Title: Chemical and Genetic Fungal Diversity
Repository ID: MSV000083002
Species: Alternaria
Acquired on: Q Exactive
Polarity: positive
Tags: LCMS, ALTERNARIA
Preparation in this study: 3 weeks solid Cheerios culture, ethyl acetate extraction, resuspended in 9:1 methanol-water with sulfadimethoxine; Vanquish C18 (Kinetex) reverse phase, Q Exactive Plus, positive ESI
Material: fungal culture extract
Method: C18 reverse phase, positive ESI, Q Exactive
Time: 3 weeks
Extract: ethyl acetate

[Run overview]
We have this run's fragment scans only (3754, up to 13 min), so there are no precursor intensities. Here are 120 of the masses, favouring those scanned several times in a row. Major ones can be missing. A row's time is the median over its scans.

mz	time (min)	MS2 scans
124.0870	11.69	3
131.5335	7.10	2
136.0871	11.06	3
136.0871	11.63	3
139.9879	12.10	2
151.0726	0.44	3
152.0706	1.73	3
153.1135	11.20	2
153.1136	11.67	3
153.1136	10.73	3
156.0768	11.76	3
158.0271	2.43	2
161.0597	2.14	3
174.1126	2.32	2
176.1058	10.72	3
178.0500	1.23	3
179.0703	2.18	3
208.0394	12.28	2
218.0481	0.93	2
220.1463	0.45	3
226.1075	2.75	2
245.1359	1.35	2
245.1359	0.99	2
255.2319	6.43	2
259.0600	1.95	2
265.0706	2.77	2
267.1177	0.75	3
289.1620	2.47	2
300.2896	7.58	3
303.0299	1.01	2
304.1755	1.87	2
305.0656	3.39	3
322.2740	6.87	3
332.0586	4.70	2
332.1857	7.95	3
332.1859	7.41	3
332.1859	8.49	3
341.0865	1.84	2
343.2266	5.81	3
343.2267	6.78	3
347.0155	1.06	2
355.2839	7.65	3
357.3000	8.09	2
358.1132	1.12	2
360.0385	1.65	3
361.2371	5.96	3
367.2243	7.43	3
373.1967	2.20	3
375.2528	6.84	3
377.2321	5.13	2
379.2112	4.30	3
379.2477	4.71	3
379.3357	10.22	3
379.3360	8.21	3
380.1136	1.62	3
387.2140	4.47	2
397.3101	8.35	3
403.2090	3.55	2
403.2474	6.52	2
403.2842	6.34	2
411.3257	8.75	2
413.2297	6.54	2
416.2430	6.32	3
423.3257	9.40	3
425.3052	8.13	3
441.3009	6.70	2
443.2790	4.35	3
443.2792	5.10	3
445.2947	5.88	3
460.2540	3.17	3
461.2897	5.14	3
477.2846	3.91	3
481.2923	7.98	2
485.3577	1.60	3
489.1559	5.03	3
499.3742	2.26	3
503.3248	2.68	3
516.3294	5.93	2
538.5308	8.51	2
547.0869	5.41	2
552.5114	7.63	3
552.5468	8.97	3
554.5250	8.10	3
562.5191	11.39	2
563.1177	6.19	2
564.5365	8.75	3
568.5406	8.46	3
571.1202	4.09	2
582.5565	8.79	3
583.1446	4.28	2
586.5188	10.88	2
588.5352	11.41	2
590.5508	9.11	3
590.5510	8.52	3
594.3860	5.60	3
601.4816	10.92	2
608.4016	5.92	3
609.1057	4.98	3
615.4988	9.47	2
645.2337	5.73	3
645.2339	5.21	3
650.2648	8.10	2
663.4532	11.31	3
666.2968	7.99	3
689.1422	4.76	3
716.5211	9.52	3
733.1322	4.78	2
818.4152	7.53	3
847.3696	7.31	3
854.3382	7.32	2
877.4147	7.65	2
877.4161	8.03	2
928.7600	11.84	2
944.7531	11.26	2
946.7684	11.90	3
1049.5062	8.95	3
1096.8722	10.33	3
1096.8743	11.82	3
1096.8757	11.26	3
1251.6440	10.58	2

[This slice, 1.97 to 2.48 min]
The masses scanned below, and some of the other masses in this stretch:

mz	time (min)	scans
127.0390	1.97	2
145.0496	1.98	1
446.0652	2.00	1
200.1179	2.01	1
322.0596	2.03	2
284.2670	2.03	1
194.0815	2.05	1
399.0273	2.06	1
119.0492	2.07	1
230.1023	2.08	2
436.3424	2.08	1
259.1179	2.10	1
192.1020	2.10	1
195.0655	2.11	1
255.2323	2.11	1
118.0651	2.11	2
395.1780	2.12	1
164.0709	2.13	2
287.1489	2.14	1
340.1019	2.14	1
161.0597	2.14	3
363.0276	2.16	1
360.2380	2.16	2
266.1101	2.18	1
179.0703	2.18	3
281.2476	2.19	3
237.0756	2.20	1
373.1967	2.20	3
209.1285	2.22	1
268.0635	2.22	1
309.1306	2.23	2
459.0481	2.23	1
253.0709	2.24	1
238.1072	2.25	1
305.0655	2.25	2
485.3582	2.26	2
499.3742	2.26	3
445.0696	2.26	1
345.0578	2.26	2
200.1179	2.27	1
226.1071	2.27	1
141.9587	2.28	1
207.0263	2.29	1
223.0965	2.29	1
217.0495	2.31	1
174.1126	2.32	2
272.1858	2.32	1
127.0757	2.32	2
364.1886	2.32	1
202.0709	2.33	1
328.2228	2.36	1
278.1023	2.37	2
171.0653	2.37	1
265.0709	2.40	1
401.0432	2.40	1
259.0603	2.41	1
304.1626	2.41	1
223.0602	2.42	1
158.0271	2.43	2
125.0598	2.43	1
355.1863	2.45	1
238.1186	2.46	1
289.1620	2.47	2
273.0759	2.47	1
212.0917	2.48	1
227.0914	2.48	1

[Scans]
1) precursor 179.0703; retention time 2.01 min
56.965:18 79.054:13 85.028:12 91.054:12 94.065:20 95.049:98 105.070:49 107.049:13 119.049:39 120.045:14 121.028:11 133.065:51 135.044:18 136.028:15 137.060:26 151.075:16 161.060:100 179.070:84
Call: Ion formula C10H11O3+; adduct and structure open. Estimated probability 1.00.
Fragment ions:
79.054 = C6H7+ (C4H4O3 lost)
85.028 = C4H5O2+ (C6H6O lost)
91.054 = C7H7+ (C3H4O3 lost)
95.049 = C6H7O+ (C4H4O2 lost)
105.070 = C8H9+ (C2H2O3 lost)
107.049 = C7H7O+ (C3H4O2 lost)
119.049 = C8H7O+ (C2H4O2 lost)
121.028 = C7H5O2+ (C3H6O lost)
133.065 = C9H9O+ (CH2O2 lost)
135.044 = C8H7O2+ (C2H4O lost)
137.060 = C8H9O2+ (C2H2O lost)
151.075 = C9H11O2+ (CO lost)
161.060 = C10H9O2+ (H2O lost)
179.070 = precursor

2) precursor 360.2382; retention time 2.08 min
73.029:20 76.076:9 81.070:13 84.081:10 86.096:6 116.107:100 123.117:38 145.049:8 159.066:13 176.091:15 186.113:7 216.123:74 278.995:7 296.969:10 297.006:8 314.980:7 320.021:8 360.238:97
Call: C18H34NO6+; most likely C18H33NO6 as [M+H]+. No structure assigned. Estimated probability 0.90.
Fragment ions:
73.029 = C3H5O2+
76.076 = C3H10NO+
81.070 = C6H9+
84.081 = C5H10N+
86.096 = C5H12N+
116.107 = C6H14NO+
123.117 = C9H15+
145.049 = C6H9O4+
159.066 = C7H11O4+
176.091 = C7H14NO4+ (C11H20O2 lost)
186.113 = C9H16NO3+ (C9H18O3 lost)
216.123 = C10H18NO4+ (C8H16O2 lost)
360.238 = precursor

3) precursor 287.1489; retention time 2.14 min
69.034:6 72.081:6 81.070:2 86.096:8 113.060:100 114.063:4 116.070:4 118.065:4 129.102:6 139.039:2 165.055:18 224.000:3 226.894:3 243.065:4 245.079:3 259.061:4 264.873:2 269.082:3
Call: [M+H]+ of C14H22O6; best candidate, uncertain: C=C(C)C(=O)OCCOCCOCCOC(=O)C(=C)C. This scan alone may not settle the call. Estimated probability 0.59.
Possible structures for C14H22O6 [M+H]+ (probability):
C=C(C)C(=O)OCCOCCOCCOC(=O)C(=C)C 0.59
something else 0.41
Fragment ions:
69.034 = C4H5O+
113.060 = C6H9O2+ (C8H14O4 lost)

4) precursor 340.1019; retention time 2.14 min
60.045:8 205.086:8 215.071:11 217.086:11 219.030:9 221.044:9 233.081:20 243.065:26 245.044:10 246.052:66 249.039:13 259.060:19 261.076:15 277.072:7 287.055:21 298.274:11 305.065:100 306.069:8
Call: C15H18NO8+; most likely C15H14O8 as [M+NH4]+. No structure assigned. Estimated probability 0.97.
Possible structures for C15H14O8 [M+NH4]+ (probability):
COc1cc(O)c(C(=O)O)c(C2=CC(=O)OC2(C)CC(=O)O)c1 0.08
COc1cc(O)c2c(c1)C1(CC(=O)O)OC(=O)CC1(C)OC2=O 0.06
COc1cc(O)c2c(c1)C(=CC(=O)O)C(C)(CC(=O)O)OC2=O 0.03
something else 0.83
Fragment ions:
205.086 = C12H13O3+ (C3H5NO5 lost)
215.071 = C13H11O3+ (C2H7NO5 lost)
217.086 = C13H13O3+ (C2H5NO5 lost)
219.030 = C11H7O5+ (C4H11NO3 lost)
221.044 = C11H9O5+ (C4H9NO3 lost)
233.081 = C13H13O4+ (C2H5NO4 lost)
243.065 = C14H11O4+
245.044 = C13H9O5+
246.052 = C13H10O5+•
249.039 = C12H9O6+ (C3H9NO2 lost)
259.060 = C14H11O5+
261.076 = C14H13O5+ (CH5NO3 lost)
277.072 = C14H13O6+ (CH5NO2 lost)
287.055 = C15H11O6+ (2 H2O + NH3 lost)
305.065 = C15H13O7+ (H2O + NH3 lost)

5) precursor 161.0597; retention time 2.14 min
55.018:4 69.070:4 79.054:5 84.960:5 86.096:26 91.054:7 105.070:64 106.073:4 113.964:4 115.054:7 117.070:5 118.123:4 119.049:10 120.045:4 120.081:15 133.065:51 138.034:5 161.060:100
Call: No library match. No confident formula. Neutral losses: CO to 133.065, C2H2O to 119.049, CH2O2 to 115.054. By mass alone: 117.070 C9H9+, 115.054 C9H7+, 105.070 C8H9+, 91.054 C7H7+, 86.096 C5H12N+, 79.054 C6H7+, 55.018 C3H3O+.

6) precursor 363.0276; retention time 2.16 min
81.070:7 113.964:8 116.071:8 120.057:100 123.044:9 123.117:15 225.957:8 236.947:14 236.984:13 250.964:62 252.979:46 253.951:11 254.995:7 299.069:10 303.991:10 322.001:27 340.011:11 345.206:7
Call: Probably not a sample metabolite as such: iron adduct ion, FeC14H15N2O6+. Estimated probability 0.57.

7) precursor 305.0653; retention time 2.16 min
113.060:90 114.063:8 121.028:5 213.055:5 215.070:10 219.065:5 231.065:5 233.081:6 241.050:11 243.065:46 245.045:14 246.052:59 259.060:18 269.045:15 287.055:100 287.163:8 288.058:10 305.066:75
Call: Ion formula C15H13O7+; adduct and structure open. Estimated probability 1.00.
Fragment ions:
121.028 = C7H5O2+ (C8H8O5 lost)
213.055 = C13H9O3+ (C2H4O4 lost)
215.070 = C13H11O3+ (C2H2O4 lost)
219.065 = C12H11O4+ (C3H2O3 lost)
231.065 = C13H11O4+ (C2H2O3 lost)
233.081 = C13H13O4+ (C2O3 lost)
241.050 = C14H9O4+ (CH2O2 + H2O lost)
243.065 = C14H11O4+ (CH2O3 lost)
245.045 = C13H9O5+ (C2H4O2 lost)
246.052 = C13H10O5+•
259.060 = C14H11O5+ (CH2O2 lost)
269.045 = C15H9O5+ (2 H2O lost)
287.055 = C15H11O6+ (H2O lost)
305.066 = precursor

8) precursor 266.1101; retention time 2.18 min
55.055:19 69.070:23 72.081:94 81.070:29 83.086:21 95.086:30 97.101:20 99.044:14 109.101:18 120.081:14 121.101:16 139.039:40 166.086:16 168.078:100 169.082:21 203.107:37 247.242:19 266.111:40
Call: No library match. No confident formula. By mass alone: 139.039 C7H7O3+, 99.044 C5H7O2+, 83.086 C6H11+, 81.070 C6H9+, 72.081 C4H10N+, 69.070 C5H9+, 55.055 C4H7+.

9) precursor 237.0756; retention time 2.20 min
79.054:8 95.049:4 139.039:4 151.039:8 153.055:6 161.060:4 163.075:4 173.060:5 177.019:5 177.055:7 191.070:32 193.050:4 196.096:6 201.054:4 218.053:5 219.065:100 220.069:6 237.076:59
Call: Ion formula C12H13O5+; adduct and structure open. Estimated probability 1.00.
Fragment ions:
79.054 = C6H7+ (C6H6O5 lost)
95.049 = C6H7O+ (C6H6O4 lost)
139.039 = C7H7O3+ (C5H6O2 lost)
151.039 = C8H7O3+ (C4H6O2 lost)
153.055 = C8H9O3+ (C4H4O2 lost)
163.075 = C10H11O2+ (C2H2O3 lost)
173.060 = C11H9O2+ (CH2O2 + H2O lost)
177.019 = C9H5O4+ (C3H8O lost)
177.055 = C10H9O3+ (C2H4O2 lost)
191.070 = C11H11O3+ (CH2O2 lost)
201.054 = C12H9O3+ (2 H2O lost)
219.065 = C12H11O4+ (H2O lost)
237.076 = precursor

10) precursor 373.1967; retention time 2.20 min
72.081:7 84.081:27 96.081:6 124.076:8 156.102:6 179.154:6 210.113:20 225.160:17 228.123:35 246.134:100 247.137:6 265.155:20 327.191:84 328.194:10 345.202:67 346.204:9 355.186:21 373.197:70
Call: Ion formula C17H29N2O7+; adduct and structure open. Estimated probability 0.99.
Fragment ions:
72.081 = C4H10N+
84.081 = C5H10N+
96.081 = C6H10N+
124.076 = C7H10NO+
156.102 = C8H14NO2+
179.154 = C11H19N2+ (C6H10O7 lost)
210.113 = C11H16NO3+ (C6H13NO4 lost)
225.160 = C12H21N2O2+ (C5H8O5 lost)
228.123 = C11H18NO4+ (C6H11NO3 lost)
246.134 = C11H20NO5+ (C6H9NO2 lost)
265.155 = C14H21N2O3+ (C3H8O4 lost)
327.191 = C16H27N2O5+ (CH2O2 lost)
345.202 = C16H29N2O6+ (CO lost)
355.186 = C17H27N2O6+ (H2O lost)
373.197 = precursor

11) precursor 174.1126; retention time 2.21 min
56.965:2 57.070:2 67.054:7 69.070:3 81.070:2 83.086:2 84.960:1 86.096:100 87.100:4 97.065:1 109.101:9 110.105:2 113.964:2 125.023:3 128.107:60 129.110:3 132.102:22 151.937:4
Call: Tentatively N-acetyl-l-leucine, CC(=O)NC(CC(C)C)C(=O)O or a related isomer (C8H15NO3, [M+H]+). Estimated probability 0.63. Likely class: Carboxylic acids and derivatives.
Fragment ions:
67.054 = C5H7+ (C3H9NO3 lost)
86.096 = C5H12N+ (C3H4O3 lost)
128.107 = C7H14NO+ (CH2O2 lost)
132.102 = C6H14NO2+ (C2H2O lost)

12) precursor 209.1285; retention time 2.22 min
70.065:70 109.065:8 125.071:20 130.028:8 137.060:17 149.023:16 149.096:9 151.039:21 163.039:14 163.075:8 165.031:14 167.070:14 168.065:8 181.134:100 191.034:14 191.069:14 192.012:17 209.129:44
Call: Ion formula probably C11H17N2O2+. Estimated probability 0.81. Likely class: Carboxylic acids and derivatives.
Fragment ions:
70.065 = C4H8N+ (C7H9NO2 lost)
109.065 = C7H9O+ (C4H8N2O lost)
125.071 = C6H9N2O+ (C5H8O lost)
137.060 = C8H9O2+ (C3H8N2 lost)
149.096 = C10H13O+ (CH4N2O lost)
163.075 = C10H11O2+ (CH6N2 lost)
181.134 = C10H17N2O+ (CO lost)
209.129 = precursor

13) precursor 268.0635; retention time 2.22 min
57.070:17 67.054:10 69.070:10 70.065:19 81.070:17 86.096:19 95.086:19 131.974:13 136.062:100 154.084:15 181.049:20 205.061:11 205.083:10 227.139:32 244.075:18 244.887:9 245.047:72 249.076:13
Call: Ion formula probably C12H14NO4S+. Another ion of the same compound would help confirm this.

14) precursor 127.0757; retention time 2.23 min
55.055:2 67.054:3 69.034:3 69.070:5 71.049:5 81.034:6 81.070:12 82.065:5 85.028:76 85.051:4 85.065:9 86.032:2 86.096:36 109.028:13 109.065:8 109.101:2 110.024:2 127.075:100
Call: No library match. No confident formula. Neutral losses: H2O to 109.065, C2H2O to 85.065, C3H6 to 85.028, CH2O2 to 81.070. By mass alone: 109.065 C7H9O+, 85.065 C5H9O+, 85.028 C4H5O2+, 82.065 C5H8N+, 81.070 C6H9+, 81.034 C5H5O+, 71.049 C4H7O+, 69.070 C5H9+.

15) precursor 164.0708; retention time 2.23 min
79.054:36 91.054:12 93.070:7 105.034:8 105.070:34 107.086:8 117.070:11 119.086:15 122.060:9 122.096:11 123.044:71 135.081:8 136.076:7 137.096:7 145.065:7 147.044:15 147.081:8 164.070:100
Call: Ion formula probably C9H10NO2+. Estimated probability 0.78.
Fragment ions:
79.054 = C6H7+ (C3H3NO2 lost)
91.054 = C7H7+ (C2H3NO2 lost)
93.070 = C7H9+ (C2HNO2 lost)
105.034 = C7H5O+ (C2H5NO lost)
105.070 = C8H9+ (CHNO2 lost)
122.060 = C7H8NO+ (C2H2O lost)
123.044 = C7H7O2+ (C2H3N lost)
136.076 = C8H10NO+ (CO lost)
147.044 = C9H7O2+ (NH3 lost)
164.070 = precursor

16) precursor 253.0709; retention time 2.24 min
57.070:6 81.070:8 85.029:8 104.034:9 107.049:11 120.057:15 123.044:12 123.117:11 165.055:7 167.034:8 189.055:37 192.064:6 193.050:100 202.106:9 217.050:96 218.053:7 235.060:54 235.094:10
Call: C12H13O6+; most likely C12H12O6 as [M+H]+. No structure assigned. Estimated probability 0.98.
Possible structures for C12H12O6 [M+H]+ (probability):
CC1(O)CC(=O)c2c(CC(=O)O)cc(O)cc2O1 (in silico) 0.12
something else 0.88
Fragment ions:
57.070 = C4H9+ (C8H4O6 lost)
81.070 = C6H9+ (C6H4O6 lost)
85.029 = C4H5O2+ (C8H8O4 lost)
107.049 = C7H7O+ (C5H6O5 lost)
120.057 = C8H8O+•
123.044 = C7H7O2+ (C5H6O4 lost)
165.055 = C9H9O3+ (C3H4O3 lost)
167.034 = C8H7O4+ (C4H6O2 lost)
189.055 = C11H9O3+ (CH2O2 + H2O lost)
193.050 = C10H9O4+ (C2H4O2 lost)
217.050 = C12H9O4+ (2 H2O lost)
235.060 = C12H11O5+ (H2O lost)

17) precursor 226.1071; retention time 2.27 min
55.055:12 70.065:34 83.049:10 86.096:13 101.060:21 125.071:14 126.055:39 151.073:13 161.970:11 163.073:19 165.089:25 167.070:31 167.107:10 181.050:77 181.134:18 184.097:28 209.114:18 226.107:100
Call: Ion formula C11H16NO4+; adduct and structure open. Estimated probability 0.97.
Fragment ions:
55.055 = C4H7+ (C7H9NO4 lost)
70.065 = C4H8N+ (C7H8O4 lost)
83.049 = C5H7O+ (C6H9NO3 lost)
86.096 = C5H12N+ (C6H4O4 lost)
101.060 = C5H9O2+ (C6H7NO2 lost)
126.055 = C6H8NO2+ (C5H8O2 lost)
167.070 = C9H11O3+ (C2H5NO lost)
167.107 = C10H15O2+ (CHNO2 lost)
181.050 = C9H9O4+ (C2H7N lost)
184.097 = C9H14NO3+ (C2H2O lost)
226.107 = precursor

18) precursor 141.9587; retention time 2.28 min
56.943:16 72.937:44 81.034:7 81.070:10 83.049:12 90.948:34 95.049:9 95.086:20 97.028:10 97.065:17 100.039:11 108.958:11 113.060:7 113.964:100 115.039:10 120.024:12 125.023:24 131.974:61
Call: Probably not a sample metabolite as such: iron adduct ion, FeC3H4NO2+. Estimated probability 0.97.

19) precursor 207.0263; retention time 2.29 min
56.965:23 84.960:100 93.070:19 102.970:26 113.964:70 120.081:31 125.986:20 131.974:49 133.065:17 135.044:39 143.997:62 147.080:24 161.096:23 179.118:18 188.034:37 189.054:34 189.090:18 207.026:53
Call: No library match. No confident formula.

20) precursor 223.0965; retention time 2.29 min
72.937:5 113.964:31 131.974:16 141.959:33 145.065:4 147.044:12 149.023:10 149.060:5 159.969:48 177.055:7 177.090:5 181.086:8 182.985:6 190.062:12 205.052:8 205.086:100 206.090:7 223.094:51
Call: C12H15O4+; most likely C12H14O4 as [M+H]+. No structure assigned. Estimated probability 0.95.
Fragment ions:
145.065 = C10H9O+ (C2H6O3 lost)
147.044 = C9H7O2+ (C3H8O2 lost)
149.023 = C8H5O3+ (C4H10O lost)
149.060 = C9H9O2+ (C3H6O2 lost)
177.055 = C10H9O3+ (C2H6O lost)
177.090 = C11H13O2+ (CH2O2 lost)
181.086 = C10H13O3+ (C2H2O lost)
190.062 = C11H10O3+•
205.086 = C12H13O3+ (H2O lost)
223.094 = precursor

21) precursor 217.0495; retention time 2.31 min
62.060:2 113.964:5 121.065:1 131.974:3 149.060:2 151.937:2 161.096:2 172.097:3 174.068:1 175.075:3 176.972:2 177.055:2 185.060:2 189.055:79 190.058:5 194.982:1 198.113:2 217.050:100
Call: Appears at about the same time as scan 16, and together they fit one molecule, C12H12O6, as [M+H]+ there and [M+H-2H2O]+ here. The ion is then C12H9O4+.
Fragment ions:
189.055 = C11H9O3+ (CO lost)
217.050 = precursor

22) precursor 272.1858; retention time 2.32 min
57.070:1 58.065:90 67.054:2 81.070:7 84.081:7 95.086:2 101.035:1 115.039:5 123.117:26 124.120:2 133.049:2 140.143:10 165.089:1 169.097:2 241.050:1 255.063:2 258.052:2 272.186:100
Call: C14H26NO4+; most likely C14H25NO4 as [M+H]+. No structure assigned. Estimated probability 0.97. Likely class: Fatty Acyls.
Possible structures for C14H25NO4 [M+H]+ (probability):
COC(=O)CCC(=O)OC1CC(C)(C)NC(C)(C)C1 0.25
CC1(C)CC(OC(=O)CCCC(=O)O)CC(C)(C)N1 0.23
CC(CC(=O)OC1CC(C)(C)NC(C)(C)C1)C(=O)O 0.04
something else 0.48
Fragment ions:
58.065 = C3H8N+
81.070 = C6H9+ (C8H17NO4 lost)
84.081 = C5H10N+ (C9H16O4 lost)
115.039 = C5H7O3+ (C9H19NO lost)
123.117 = C9H15+ (C5H11NO4 lost)
140.143 = C9H18N+ (C5H8O4 lost)
272.186 = precursor

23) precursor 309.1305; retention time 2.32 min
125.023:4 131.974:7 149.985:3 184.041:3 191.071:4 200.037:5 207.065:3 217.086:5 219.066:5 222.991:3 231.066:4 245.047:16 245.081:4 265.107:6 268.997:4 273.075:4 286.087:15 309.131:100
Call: Ion formula C14H22NaO6+; adduct and structure open. This scan alone may not settle the call.

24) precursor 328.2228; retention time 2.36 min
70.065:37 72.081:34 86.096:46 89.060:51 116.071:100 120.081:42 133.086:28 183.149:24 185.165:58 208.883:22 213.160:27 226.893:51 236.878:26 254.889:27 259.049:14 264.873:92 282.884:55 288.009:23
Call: C16H30N3O4+; most likely C16H29N3O4 as [M+H]+. No structure assigned. Estimated probability 0.96.
Fragment ions:
70.065 = C4H8N+
72.081 = C4H10N+
86.096 = C5H12N+
116.071 = C5H10NO2+
120.081 = C8H10N+
183.149 = C10H19N2O+ (C6H11NO3 lost)
185.165 = C10H21N2O+ (C6H9NO3 lost)
213.160 = C11H21N2O2+ (C5H9NO2 lost)

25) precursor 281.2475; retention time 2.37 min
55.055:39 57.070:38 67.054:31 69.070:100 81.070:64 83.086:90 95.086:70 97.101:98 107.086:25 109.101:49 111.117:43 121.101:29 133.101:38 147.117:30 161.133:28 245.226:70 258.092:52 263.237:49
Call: Ion formula C18H33O2+; adduct and structure open. Estimated probability 1.00. Likely class: Fatty Acyls.
Fragment ions:
55.055 = C4H7+
57.070 = C4H9+
67.054 = C5H7+
69.070 = C5H9+
81.070 = C6H9+
83.086 = C6H11+ (C12H22O2 lost)
95.086 = C7H11+ (C11H22O2 lost)
97.101 = C7H13+ (C11H20O2 lost)
107.086 = C8H11+ (C10H22O2 lost)
109.101 = C8H13+ (C10H20O2 lost)
111.117 = C8H15+ (C10H18O2 lost)
121.101 = C9H13+ (C9H20O2 lost)
133.101 = C10H13+
147.117 = C11H15+
245.226 = C18H29+ (2 H2O lost)
263.237 = C18H31O+ (H2O lost)

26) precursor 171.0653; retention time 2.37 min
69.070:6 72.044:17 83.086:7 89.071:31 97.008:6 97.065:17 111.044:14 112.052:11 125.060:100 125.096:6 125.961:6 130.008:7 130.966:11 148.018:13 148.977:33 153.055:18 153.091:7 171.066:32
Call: C8H11O4+; most likely C8H10O4 as [M+H]+. No structure assigned. Estimated probability 0.99.
Possible structures for C8H10O4 [M+H]+ (probability):
Penicillic acid, C=C(C)C(=O)C(=CC(=O)O)OC 0.15
5-hydroxy-4-methoxy-5-prop-1-en-2-ylfuran-2-one, C=C(C)C1(O)OC(=O)C=C1OC 0.06
something else 0.79
Fragment ions:
69.070 = C5H9+ (C3H2O4 lost)
83.086 = C6H11+ (C2O4 lost)
97.065 = C6H9O+ (C2H2O3 lost)
111.044 = C6H7O2+ (C2H4O2 lost)
125.060 = C7H9O2+ (CH2O2 lost)
153.055 = C8H9O3+ (H2O lost)
171.066 = precursor

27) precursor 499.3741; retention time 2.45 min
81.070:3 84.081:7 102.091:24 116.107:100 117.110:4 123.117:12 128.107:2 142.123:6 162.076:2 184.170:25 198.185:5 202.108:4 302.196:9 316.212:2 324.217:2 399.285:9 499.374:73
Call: C27H51N2O6+; most likely C27H50N2O6 as [M+H]+. No structure assigned. Estimated probability 0.97.
Fragment ions:
84.081 = C5H10N+
102.091 = C5H12NO+
116.107 = C6H14NO+
123.117 = C9H15+
142.123 = C8H16NO+
184.170 = C11H22NO+
198.185 = C12H24NO+
202.108 = C9H16NO4+
302.196 = C15H28NO5+ (C12H23NO lost)
399.285 = C21H39N2O5+ (C6H12O lost)
499.374 = precursor

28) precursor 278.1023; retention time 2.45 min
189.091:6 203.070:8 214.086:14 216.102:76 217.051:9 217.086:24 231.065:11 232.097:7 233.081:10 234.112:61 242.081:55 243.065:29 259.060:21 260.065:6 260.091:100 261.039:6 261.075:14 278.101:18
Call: Ion formula C14H16NO5+; adduct and structure open. Estimated probability 0.99.
Fragment ions:
189.091 = C12H13O2+ (C2H3NO3 lost)
203.070 = C12H11O3+ (C2H5NO2 lost)
214.086 = C13H12NO2+ (CH2O2 + H2O lost)
216.102 = C13H14NO2+ (CH2O3 lost)
217.086 = C13H13O3+ (CH3NO2 lost)
231.065 = C13H11O4+ (CH5NO lost)
232.097 = C13H14NO3+ (CH2O2 lost)
233.081 = C13H13O4+ (CH3NO lost)
234.112 = C13H16NO3+ (CO2 lost)
242.081 = C14H12NO3+ (2 H2O lost)
243.065 = C14H11O4+ (H2O + NH3 lost)
260.091 = C14H14NO4+ (H2O lost)
261.075 = C14H13O5+ (NH3 lost)
278.101 = precursor

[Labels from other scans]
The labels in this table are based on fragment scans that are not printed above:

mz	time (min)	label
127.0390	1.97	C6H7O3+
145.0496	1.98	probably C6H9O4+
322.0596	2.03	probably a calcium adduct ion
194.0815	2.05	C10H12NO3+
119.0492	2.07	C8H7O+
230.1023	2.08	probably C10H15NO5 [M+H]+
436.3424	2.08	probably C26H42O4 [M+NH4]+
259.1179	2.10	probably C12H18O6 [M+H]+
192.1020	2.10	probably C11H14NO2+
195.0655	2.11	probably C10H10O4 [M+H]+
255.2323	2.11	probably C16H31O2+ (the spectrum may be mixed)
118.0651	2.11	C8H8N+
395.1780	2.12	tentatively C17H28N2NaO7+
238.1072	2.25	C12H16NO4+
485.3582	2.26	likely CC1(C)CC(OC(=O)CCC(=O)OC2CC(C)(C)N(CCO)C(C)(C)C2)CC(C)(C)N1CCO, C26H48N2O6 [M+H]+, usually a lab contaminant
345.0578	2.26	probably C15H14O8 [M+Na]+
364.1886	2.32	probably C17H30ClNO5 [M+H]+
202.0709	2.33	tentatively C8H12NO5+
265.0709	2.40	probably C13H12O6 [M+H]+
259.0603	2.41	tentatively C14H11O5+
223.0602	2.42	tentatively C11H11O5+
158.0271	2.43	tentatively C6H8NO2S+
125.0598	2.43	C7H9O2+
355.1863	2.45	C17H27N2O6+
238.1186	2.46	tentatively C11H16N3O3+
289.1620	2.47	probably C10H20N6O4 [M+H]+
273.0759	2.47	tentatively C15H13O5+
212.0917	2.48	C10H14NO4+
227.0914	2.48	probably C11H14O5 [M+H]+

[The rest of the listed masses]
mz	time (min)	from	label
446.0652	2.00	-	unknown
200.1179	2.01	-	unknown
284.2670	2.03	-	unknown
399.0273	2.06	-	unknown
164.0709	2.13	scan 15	tentatively C9H10NO2+
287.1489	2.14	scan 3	tentatively C=C(C)C(=O)OCCOCCOCCOC(=O)C(=C)C, C14H22O6 [M+H]+, usually a lab contaminant
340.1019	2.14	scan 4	probably C15H14O8 [M+NH4]+
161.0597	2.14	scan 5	unknown
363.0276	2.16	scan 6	probably an iron adduct ion
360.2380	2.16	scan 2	probably C18H33NO6 [M+H]+
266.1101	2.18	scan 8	unknown
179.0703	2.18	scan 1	C10H11O3+
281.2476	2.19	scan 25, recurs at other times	C18H33O2+ (perhaps background, or a peak's tail)
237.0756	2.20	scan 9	C12H13O5+
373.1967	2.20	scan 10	C17H29N2O7+
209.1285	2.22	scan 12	tentatively C11H17N2O2+
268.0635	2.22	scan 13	tentatively C12H14NO4S+
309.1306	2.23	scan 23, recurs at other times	probably C14H22NaO6+ (perhaps background, or a peak's tail)
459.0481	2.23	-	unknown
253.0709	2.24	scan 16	probably C12H12O6 [M+H]+
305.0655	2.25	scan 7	C15H13O7+
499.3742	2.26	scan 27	probably C27H50N2O6 [M+H]+
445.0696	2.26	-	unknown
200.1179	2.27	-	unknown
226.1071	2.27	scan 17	C11H16NO4+
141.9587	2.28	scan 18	probably an iron adduct ion
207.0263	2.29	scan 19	unknown
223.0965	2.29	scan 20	probably C12H14O4 [M+H]+
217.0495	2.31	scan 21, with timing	probably [M+H-2H2O]+ of the molecule that gives 253.0709 (C12H12O6)
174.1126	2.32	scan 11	tentatively N-acetyl-l-leucine or an isomer, C8H15NO3 [M+H]+
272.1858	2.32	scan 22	probably C14H25NO4 [M+H]+
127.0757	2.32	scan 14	unknown
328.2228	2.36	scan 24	probably C16H29N3O4 [M+H]+
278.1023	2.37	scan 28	C14H16NO5+
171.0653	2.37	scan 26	probably C8H10O4 [M+H]+
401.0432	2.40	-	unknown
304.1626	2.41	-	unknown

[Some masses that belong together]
- At 2.24 min, 2 masses probably come from one molecule, C12H12O6: 253.0709 [M+H]+ and 217.0495 [M+H-2H2O]+.